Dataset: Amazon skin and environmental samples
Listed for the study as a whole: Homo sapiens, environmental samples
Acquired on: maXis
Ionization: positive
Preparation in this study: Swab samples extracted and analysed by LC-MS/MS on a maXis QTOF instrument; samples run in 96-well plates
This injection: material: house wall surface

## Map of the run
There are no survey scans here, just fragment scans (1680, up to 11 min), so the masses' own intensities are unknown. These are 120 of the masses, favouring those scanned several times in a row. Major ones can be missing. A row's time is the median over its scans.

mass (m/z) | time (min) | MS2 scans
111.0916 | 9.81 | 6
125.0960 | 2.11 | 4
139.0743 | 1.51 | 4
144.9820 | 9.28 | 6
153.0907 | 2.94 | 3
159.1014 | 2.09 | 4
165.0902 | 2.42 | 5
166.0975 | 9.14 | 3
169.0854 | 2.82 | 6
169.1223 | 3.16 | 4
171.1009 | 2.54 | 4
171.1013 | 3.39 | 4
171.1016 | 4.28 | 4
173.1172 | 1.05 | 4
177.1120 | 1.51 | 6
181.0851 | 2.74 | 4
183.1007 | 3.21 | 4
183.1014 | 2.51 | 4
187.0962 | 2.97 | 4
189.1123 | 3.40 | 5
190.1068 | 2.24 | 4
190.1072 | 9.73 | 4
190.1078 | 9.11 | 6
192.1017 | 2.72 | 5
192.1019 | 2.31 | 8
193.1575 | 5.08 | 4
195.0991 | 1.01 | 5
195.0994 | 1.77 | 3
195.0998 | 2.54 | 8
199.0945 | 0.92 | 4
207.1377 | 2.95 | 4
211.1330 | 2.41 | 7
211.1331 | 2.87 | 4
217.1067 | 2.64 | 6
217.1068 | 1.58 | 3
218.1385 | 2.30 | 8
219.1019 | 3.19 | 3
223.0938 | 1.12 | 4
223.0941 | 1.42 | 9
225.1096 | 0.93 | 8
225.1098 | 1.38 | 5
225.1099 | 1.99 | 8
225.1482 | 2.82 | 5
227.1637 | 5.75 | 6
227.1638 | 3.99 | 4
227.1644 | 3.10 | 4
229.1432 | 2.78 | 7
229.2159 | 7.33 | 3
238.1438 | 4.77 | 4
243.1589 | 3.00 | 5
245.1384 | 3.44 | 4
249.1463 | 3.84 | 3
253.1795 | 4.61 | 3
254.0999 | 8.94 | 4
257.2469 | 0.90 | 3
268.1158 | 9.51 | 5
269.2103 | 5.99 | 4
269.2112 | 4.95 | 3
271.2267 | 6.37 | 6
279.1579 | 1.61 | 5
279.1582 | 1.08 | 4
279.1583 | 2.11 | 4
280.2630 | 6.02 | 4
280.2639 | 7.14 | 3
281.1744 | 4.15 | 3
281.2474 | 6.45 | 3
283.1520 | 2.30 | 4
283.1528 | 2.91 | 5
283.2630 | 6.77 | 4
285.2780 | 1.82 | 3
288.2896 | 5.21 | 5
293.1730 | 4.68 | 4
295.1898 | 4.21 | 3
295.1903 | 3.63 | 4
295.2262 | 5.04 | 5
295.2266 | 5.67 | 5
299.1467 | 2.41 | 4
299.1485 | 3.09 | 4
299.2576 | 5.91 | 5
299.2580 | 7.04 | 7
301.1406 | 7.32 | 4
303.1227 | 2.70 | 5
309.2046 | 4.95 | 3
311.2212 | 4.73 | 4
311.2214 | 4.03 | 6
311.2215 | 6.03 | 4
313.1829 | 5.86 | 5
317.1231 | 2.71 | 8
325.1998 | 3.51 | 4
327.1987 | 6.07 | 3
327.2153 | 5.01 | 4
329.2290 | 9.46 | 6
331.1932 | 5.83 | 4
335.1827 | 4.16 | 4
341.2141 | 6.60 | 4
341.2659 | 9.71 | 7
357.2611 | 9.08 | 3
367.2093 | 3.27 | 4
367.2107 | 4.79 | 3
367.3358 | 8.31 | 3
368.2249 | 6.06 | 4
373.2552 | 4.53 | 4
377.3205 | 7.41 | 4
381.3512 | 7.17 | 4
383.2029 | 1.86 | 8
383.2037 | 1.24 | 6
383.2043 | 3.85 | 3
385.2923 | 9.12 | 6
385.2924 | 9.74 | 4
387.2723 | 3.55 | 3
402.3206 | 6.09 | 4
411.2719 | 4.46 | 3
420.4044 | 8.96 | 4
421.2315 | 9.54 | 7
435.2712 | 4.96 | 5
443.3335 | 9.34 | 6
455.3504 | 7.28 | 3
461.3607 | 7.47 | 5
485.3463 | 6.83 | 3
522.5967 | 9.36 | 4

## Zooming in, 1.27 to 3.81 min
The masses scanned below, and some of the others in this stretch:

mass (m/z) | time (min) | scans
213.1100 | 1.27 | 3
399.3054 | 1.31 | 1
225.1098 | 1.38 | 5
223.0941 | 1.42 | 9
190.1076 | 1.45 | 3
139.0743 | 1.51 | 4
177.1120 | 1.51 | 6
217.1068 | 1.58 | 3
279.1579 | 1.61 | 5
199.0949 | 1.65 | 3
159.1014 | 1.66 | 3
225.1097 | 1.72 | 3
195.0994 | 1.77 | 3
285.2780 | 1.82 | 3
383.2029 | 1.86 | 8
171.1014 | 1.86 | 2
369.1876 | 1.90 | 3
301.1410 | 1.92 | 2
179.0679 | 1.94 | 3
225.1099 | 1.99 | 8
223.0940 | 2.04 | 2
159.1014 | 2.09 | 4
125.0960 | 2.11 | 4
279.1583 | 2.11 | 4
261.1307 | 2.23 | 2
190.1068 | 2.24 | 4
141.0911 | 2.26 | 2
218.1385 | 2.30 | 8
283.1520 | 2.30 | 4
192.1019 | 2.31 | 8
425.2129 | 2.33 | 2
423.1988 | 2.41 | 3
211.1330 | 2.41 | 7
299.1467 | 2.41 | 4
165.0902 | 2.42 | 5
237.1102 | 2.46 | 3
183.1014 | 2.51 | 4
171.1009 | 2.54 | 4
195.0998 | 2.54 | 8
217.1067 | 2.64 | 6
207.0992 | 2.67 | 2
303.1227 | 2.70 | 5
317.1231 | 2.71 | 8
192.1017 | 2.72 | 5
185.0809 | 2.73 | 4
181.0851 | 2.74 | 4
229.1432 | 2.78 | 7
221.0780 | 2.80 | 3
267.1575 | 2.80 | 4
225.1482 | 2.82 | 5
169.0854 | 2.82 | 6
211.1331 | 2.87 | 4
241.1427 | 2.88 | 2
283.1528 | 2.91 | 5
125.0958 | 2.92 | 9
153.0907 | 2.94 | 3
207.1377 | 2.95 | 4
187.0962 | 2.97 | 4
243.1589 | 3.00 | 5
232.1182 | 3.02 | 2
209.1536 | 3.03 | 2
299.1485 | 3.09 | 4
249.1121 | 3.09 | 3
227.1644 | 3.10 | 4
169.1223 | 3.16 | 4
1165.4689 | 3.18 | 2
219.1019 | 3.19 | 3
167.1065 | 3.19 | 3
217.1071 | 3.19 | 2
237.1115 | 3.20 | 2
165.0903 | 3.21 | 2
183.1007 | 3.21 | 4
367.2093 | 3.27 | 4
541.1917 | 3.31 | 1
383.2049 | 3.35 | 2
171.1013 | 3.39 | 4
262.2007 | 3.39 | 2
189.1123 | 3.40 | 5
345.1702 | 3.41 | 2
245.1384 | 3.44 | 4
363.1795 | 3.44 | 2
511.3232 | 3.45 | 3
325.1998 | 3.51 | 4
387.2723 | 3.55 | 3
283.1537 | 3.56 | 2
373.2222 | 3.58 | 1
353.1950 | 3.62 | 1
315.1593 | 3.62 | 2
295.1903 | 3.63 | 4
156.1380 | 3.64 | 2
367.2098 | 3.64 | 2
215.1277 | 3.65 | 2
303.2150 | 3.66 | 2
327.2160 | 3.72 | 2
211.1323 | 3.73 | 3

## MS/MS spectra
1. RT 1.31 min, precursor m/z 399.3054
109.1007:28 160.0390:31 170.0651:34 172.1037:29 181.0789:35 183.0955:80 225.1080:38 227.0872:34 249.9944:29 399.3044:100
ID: By mass alone: 109.1007 C8H13+. No formula scored well. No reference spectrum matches.

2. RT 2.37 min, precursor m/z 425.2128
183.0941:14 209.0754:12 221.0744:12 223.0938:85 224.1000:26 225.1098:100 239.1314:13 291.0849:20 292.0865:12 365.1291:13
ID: Ion formula probably C20H34NaO8+. A better scan would help confirm this.
Peak assignments:
- 225.1098 C10H18NaO4+
- 223.0938 C10H16NaO4+

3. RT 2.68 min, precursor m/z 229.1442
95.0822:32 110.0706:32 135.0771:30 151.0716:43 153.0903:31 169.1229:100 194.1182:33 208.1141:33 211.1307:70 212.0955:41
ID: Ion formula probably C12H21O4+. Much of the strong signal is not assigned to this ion.

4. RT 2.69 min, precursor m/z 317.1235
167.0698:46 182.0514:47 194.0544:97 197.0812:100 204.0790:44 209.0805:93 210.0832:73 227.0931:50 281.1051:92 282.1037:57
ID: Ion formula probably C14H21O8+. Much of the strong signal is not assigned to this ion.

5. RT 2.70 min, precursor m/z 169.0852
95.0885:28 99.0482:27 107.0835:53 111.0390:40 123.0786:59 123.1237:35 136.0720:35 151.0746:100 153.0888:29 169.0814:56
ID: Neutral losses: H2O to 151.0746, CH2O2 to 123.0786. No formula scored well. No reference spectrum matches.

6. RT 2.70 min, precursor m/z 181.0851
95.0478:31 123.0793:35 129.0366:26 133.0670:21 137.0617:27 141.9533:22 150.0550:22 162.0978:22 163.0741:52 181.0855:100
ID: Ion formula probably C10H13O3+. Much of the strong signal is not assigned to this ion.

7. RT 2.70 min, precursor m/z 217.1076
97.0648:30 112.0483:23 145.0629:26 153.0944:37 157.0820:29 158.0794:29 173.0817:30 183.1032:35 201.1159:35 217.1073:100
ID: Ion formula probably C10H17O5+. Another ion of the same compound would help confirm this. Much of the strong signal is not assigned to this ion.

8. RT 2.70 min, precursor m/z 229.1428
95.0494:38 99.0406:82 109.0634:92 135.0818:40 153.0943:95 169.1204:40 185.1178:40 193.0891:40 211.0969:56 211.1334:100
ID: Ion formula probably C12H21O4+. A better scan would help confirm this. Much of the strong signal is not assigned to this ion.

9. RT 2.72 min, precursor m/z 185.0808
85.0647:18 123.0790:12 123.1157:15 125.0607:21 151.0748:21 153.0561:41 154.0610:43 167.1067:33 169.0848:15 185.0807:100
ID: Ion formula C9H13O4+; adduct and structure open. A better scan would help confirm this.

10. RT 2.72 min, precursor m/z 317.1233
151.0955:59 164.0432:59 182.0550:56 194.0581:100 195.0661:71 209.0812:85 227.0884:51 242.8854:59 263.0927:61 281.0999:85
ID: Ion formula probably C14H21O8+. Possibly formed in the source. Much of the strong signal is not assigned to this ion.

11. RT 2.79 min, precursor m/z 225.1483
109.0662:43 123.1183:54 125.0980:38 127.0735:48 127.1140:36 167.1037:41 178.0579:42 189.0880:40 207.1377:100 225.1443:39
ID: Ion formula probably C13H21O3+. Much of the strong signal is not assigned to this ion.

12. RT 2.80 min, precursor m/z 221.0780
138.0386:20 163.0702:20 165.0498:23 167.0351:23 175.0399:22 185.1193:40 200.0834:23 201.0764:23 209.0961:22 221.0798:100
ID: Ion formula C10H14NaO4+; adduct and structure open. Another ion of the same compound would help confirm this. Much of the strong signal is not assigned to this ion.

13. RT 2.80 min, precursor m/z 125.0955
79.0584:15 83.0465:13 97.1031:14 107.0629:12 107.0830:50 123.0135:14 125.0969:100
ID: Ion formula probably C8H13O+. A better scan would help confirm this.

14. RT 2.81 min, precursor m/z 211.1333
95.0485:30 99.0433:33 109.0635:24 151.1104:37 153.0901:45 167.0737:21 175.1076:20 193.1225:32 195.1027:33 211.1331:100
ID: Ion formula C12H19O3+; adduct and structure open.

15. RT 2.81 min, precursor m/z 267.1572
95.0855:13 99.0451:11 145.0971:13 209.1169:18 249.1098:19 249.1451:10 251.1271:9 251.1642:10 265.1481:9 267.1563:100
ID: Ion formula probably C13H24NaO4+.

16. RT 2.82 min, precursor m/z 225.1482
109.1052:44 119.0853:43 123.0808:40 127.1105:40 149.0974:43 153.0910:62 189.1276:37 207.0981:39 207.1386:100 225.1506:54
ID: Neutral losses: 2 H2O to 189.1276. By mass alone: 123.0808 C8H11O+, 119.0853 C9H11+. No formula scored well. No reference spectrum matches.

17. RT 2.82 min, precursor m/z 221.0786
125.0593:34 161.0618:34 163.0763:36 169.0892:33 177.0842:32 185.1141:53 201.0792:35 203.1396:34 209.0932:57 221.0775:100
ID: Ion formula probably C10H14NaO4+. Another ion of the same compound would help confirm this. Much of the strong signal is not assigned to this ion.

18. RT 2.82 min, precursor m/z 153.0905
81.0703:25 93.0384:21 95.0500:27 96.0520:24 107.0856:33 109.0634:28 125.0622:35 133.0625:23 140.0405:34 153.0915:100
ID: Ion formula probably C9H13O2+.

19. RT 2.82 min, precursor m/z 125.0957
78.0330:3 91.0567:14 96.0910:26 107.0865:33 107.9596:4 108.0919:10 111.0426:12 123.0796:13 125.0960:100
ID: Ion formula probably C8H13O+.

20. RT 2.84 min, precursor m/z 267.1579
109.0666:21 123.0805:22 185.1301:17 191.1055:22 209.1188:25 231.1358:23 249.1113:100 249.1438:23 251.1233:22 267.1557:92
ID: Neutral losses: 2 H2O to 231.1358. No formula scored well. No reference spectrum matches.

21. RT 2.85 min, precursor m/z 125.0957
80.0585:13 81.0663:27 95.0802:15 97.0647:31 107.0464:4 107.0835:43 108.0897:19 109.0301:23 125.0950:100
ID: Ion formula C8H13O+; adduct and structure open. A better scan would help confirm this.

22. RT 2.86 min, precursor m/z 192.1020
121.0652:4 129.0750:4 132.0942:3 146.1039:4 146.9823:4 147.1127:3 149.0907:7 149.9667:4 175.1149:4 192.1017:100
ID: Ion formula probably C11H14NO2+.

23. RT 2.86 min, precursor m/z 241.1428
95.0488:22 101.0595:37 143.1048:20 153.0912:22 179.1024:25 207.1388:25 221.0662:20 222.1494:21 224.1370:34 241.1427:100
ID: Ion formula probably C13H21O4+. A better scan would help confirm this. Much of the strong signal is not assigned to this ion.

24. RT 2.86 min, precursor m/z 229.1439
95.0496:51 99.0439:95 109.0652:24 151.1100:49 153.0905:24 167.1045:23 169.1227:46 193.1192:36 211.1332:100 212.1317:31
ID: Ion formula C12H21O4+; adduct and structure open.

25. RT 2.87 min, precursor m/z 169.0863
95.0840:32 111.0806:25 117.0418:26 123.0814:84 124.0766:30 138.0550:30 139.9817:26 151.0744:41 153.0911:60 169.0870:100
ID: C9H13O3+; most likely C9H12O3 as [M+H]+. No structure assigned.

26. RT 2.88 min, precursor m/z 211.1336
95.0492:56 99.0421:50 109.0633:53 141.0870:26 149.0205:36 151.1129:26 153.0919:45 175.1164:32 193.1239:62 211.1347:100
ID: Neutral losses: C2H4O2 to 151.1129. By mass alone: 153.0919 C9H13O2+. No formula scored well. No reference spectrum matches.

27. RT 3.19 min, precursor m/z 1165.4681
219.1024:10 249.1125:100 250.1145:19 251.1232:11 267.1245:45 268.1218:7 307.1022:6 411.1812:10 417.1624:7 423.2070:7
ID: Ion formula C56H77O26+; adduct and structure open. A better scan would help confirm this.
Peak assignments:
- 411.1812 C24H27O6+
- 307.1022 C12H19O9+
- 267.1245 C14H19O5+
- 249.1125 C14H17O4+
- 219.1024 C13H15O3+

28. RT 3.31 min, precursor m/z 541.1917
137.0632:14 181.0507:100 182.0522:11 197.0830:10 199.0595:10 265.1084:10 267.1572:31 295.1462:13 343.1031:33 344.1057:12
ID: Ion formula probably C25H33O13+. A better scan would help confirm this.
Peak assignments:
- 343.1031 C15H19O9+
- 295.1462 C23H19+
- 265.1084 C14H17O5+
- 199.0595 C9H11O5+
- 181.0507 C9H9O4+

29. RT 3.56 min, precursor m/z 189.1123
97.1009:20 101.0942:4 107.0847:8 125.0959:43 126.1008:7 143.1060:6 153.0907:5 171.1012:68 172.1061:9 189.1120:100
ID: C9H16O4, seen as [M+H]+. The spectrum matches Azelaic acid, O=C(O)CCCCCCCC(=O)O (MSI level 2). Shorthand FA 9:1;O2.
Peak assignments:
- 189.1120 C9H17O4+ precursor
- 171.1012 C9H15O3+ (H2O lost)
- 153.0907 C9H13O2+ (2 H2O lost)
- 143.1060 C8H15O2+ (CH2O2 lost)
- 125.0959 C8H13O+ (CH2O2 + H2O lost)
- 107.0847 C8H11+
- 97.1009 C7H13+ (C2H4O4 lost)

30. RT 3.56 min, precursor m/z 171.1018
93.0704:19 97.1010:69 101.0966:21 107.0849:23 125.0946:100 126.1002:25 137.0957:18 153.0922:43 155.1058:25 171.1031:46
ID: Comes out with scan 29, and together they fit one molecule, C9H16O4, as [M+H]+ there and [M+H-H2O]+ here. The ion is then C9H15O3+.

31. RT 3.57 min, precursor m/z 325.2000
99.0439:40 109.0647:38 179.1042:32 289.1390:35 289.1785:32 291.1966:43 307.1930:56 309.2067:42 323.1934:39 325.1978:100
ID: Neutral losses: 2 H2O to 289.1785. No formula scored well. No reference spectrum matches.

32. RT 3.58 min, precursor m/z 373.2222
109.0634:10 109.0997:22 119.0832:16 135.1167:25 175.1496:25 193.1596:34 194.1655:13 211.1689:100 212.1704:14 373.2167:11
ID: C19H33O7+; most likely C19H32O7 as [M+H]+. No structure assigned. A better scan would help confirm this.
Peak assignments:
- 211.1689 C13H23O2+
- 193.1596 C13H21O+
- 135.1167 C10H15+

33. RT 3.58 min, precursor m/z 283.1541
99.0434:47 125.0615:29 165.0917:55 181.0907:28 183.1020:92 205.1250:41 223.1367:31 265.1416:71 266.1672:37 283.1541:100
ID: C15H23O5+; most likely C15H22O5 as [M+H]+. No structure assigned.

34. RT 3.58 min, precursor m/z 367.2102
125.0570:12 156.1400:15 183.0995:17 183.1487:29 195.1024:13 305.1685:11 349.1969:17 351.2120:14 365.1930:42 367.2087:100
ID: Ion formula probably C18H32NaO6+. This spectrum alone may not be enough to confirm it.

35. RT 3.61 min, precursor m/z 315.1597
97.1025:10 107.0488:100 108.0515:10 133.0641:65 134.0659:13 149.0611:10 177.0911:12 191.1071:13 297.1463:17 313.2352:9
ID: C19H23O4+; most likely C19H22O4 as [M+H]+. No structure assigned. A better scan would help confirm this.
Peak assignments:
- 191.1071 C12H15O2+
- 177.0911 C11H13O2+
- 133.0641 C9H9O+
- 107.0488 C7H7O+
Chance of each structure for C19H22O4 [M+H]+:
- Oc1ccc2cc1-c1cc(ccc1O)CCC(O)CC(O)CC2: 0.18
- something else: 0.82

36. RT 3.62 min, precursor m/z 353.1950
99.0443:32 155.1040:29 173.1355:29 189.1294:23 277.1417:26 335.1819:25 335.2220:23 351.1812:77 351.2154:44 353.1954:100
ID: No formula scored well. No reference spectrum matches.

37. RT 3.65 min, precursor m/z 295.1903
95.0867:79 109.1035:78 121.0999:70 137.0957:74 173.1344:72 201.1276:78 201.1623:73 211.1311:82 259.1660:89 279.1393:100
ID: Ion formula probably C17H27O4+. A better scan would help confirm this.

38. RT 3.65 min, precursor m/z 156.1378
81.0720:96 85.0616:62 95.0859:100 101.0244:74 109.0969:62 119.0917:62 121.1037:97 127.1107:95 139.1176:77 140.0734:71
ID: Ion formula C9H18NO+; adduct and structure open. A better scan would help confirm this. Much of the strong signal is not assigned to this ion.

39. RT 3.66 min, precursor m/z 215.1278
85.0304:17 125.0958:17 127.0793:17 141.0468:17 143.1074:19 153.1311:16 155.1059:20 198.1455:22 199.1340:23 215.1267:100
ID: Ion formula probably C11H19O4+. Much of the strong signal is not assigned to this ion.

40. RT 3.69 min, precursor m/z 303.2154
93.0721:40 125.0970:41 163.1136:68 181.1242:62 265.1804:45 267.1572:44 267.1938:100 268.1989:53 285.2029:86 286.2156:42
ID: Ion formula probably C16H31O5+. A better scan would help confirm this. Much of the strong signal is not assigned to this ion.

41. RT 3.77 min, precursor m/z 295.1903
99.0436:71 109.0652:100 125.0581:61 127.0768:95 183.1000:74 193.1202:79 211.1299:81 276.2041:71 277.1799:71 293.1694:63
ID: Ion formula C17H27O4+; adduct and structure open.

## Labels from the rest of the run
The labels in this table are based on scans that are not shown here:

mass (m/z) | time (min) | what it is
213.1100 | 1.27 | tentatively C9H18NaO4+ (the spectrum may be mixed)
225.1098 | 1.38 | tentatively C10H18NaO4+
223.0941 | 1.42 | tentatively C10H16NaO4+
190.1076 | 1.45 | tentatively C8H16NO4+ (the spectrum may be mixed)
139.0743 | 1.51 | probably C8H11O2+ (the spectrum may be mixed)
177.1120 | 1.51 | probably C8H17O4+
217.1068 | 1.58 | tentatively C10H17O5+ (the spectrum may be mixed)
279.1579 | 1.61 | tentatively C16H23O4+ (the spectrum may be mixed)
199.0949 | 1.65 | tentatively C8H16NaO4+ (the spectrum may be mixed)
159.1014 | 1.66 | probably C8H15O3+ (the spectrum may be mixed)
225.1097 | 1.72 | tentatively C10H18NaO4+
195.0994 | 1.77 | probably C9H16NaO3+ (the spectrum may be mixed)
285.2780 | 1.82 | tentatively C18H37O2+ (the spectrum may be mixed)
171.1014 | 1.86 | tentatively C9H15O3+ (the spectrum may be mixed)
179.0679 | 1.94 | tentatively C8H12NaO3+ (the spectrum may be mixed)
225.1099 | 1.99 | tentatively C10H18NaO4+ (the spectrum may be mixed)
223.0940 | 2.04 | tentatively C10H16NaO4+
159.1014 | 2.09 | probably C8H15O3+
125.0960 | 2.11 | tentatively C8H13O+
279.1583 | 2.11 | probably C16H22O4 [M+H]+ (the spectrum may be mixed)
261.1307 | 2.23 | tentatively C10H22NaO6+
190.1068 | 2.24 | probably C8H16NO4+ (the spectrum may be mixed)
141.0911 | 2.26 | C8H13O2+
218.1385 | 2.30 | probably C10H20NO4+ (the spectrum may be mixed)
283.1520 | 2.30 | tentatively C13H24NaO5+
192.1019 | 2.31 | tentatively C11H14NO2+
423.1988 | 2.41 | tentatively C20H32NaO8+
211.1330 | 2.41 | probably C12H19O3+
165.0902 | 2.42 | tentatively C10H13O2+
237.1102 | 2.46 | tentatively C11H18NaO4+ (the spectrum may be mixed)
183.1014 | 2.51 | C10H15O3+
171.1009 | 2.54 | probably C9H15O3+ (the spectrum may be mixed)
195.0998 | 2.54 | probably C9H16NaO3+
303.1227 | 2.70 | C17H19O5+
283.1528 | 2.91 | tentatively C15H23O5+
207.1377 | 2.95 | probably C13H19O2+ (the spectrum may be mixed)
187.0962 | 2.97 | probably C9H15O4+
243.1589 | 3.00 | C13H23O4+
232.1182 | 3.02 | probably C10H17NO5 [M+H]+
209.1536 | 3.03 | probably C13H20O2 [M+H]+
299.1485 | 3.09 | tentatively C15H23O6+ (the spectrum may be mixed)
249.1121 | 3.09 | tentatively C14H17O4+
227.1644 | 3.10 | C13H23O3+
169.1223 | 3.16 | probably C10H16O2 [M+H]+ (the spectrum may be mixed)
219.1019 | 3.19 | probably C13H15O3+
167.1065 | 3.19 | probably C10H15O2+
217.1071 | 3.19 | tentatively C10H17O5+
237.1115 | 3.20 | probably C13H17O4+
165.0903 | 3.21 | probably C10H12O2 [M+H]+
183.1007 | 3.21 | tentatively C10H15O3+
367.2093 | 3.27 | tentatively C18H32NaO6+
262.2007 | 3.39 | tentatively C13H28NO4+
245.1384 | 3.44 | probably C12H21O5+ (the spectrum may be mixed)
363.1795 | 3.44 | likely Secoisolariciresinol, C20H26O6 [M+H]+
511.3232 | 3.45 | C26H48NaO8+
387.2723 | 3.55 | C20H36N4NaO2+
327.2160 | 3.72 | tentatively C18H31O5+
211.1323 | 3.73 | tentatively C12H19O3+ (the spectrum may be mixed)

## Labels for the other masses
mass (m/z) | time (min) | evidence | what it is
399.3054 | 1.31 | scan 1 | unassigned
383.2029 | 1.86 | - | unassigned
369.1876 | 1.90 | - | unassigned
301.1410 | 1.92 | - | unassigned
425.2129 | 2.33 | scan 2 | tentatively C20H34NaO8+
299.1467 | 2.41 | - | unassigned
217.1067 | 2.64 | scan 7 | tentatively C10H17O5+ (the spectrum may be mixed)
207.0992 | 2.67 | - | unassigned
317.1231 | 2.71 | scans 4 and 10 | tentatively C14H21O8+ (the spectrum may be mixed)
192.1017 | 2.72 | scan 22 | tentatively C11H14NO2+
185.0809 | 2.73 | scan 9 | probably C9H13O4+
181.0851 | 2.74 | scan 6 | tentatively C10H13O3+ (the spectrum may be mixed)
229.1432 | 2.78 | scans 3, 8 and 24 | tentatively C12H21O4+ (the spectrum may be mixed)
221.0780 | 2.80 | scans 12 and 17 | probably C10H14NaO4+ (the spectrum may be mixed)
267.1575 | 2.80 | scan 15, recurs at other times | tentatively C13H24NaO4+ (perhaps background, or a peak's tail)
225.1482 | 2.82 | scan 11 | tentatively C13H21O3+ (the spectrum may be mixed)
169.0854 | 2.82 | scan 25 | probably C9H12O3 [M+H]+
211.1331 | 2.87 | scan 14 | probably C12H19O3+
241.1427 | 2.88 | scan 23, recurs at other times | tentatively C13H21O4+ (the spectrum may be mixed) (perhaps background, or a peak's tail)
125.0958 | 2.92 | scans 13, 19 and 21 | tentatively C8H13O+
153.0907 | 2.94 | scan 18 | tentatively C9H13O2+
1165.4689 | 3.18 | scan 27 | probably C56H77O26+
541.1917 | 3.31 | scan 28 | tentatively C25H33O13+
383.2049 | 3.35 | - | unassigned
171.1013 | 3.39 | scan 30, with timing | probably [M+H-H2O]+ of the molecule that gives 189.1123 (putatively Azelaic acid)
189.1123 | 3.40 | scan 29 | putatively Azelaic acid, C9H16O4 [M+H]+
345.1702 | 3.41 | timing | probably [M+H-H2O]+ of the molecule that gives 363.1795 (likely Secoisolariciresinol)
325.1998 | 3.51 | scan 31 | unassigned
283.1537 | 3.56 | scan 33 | probably C15H22O5 [M+H]+
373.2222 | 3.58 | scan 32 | probably C19H32O7 [M+H]+
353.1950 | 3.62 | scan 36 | unassigned
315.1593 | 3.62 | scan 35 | probably C19H22O4 [M+H]+
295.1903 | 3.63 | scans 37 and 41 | tentatively C17H27O4+
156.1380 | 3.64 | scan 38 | probably C9H18NO+ (the spectrum may be mixed)
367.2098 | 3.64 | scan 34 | tentatively C18H32NaO6+
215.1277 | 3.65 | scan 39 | tentatively C11H19O4+ (the spectrum may be mixed)
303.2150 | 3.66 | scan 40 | tentatively C16H31O5+ (the spectrum may be mixed)

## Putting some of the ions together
- At 3.40 min, 2 masses probably come from one molecule, putatively Azelaic acid (C9H16O4): 189.1123 [M+H]+ and 171.1013 [M+H-H2O]+.
- At 3.44 min, 2 masses probably come from one molecule, likely Secoisolariciresinol (C20H26O6): 363.1795 [M+H]+ and 345.1702 [M+H-H2O]+.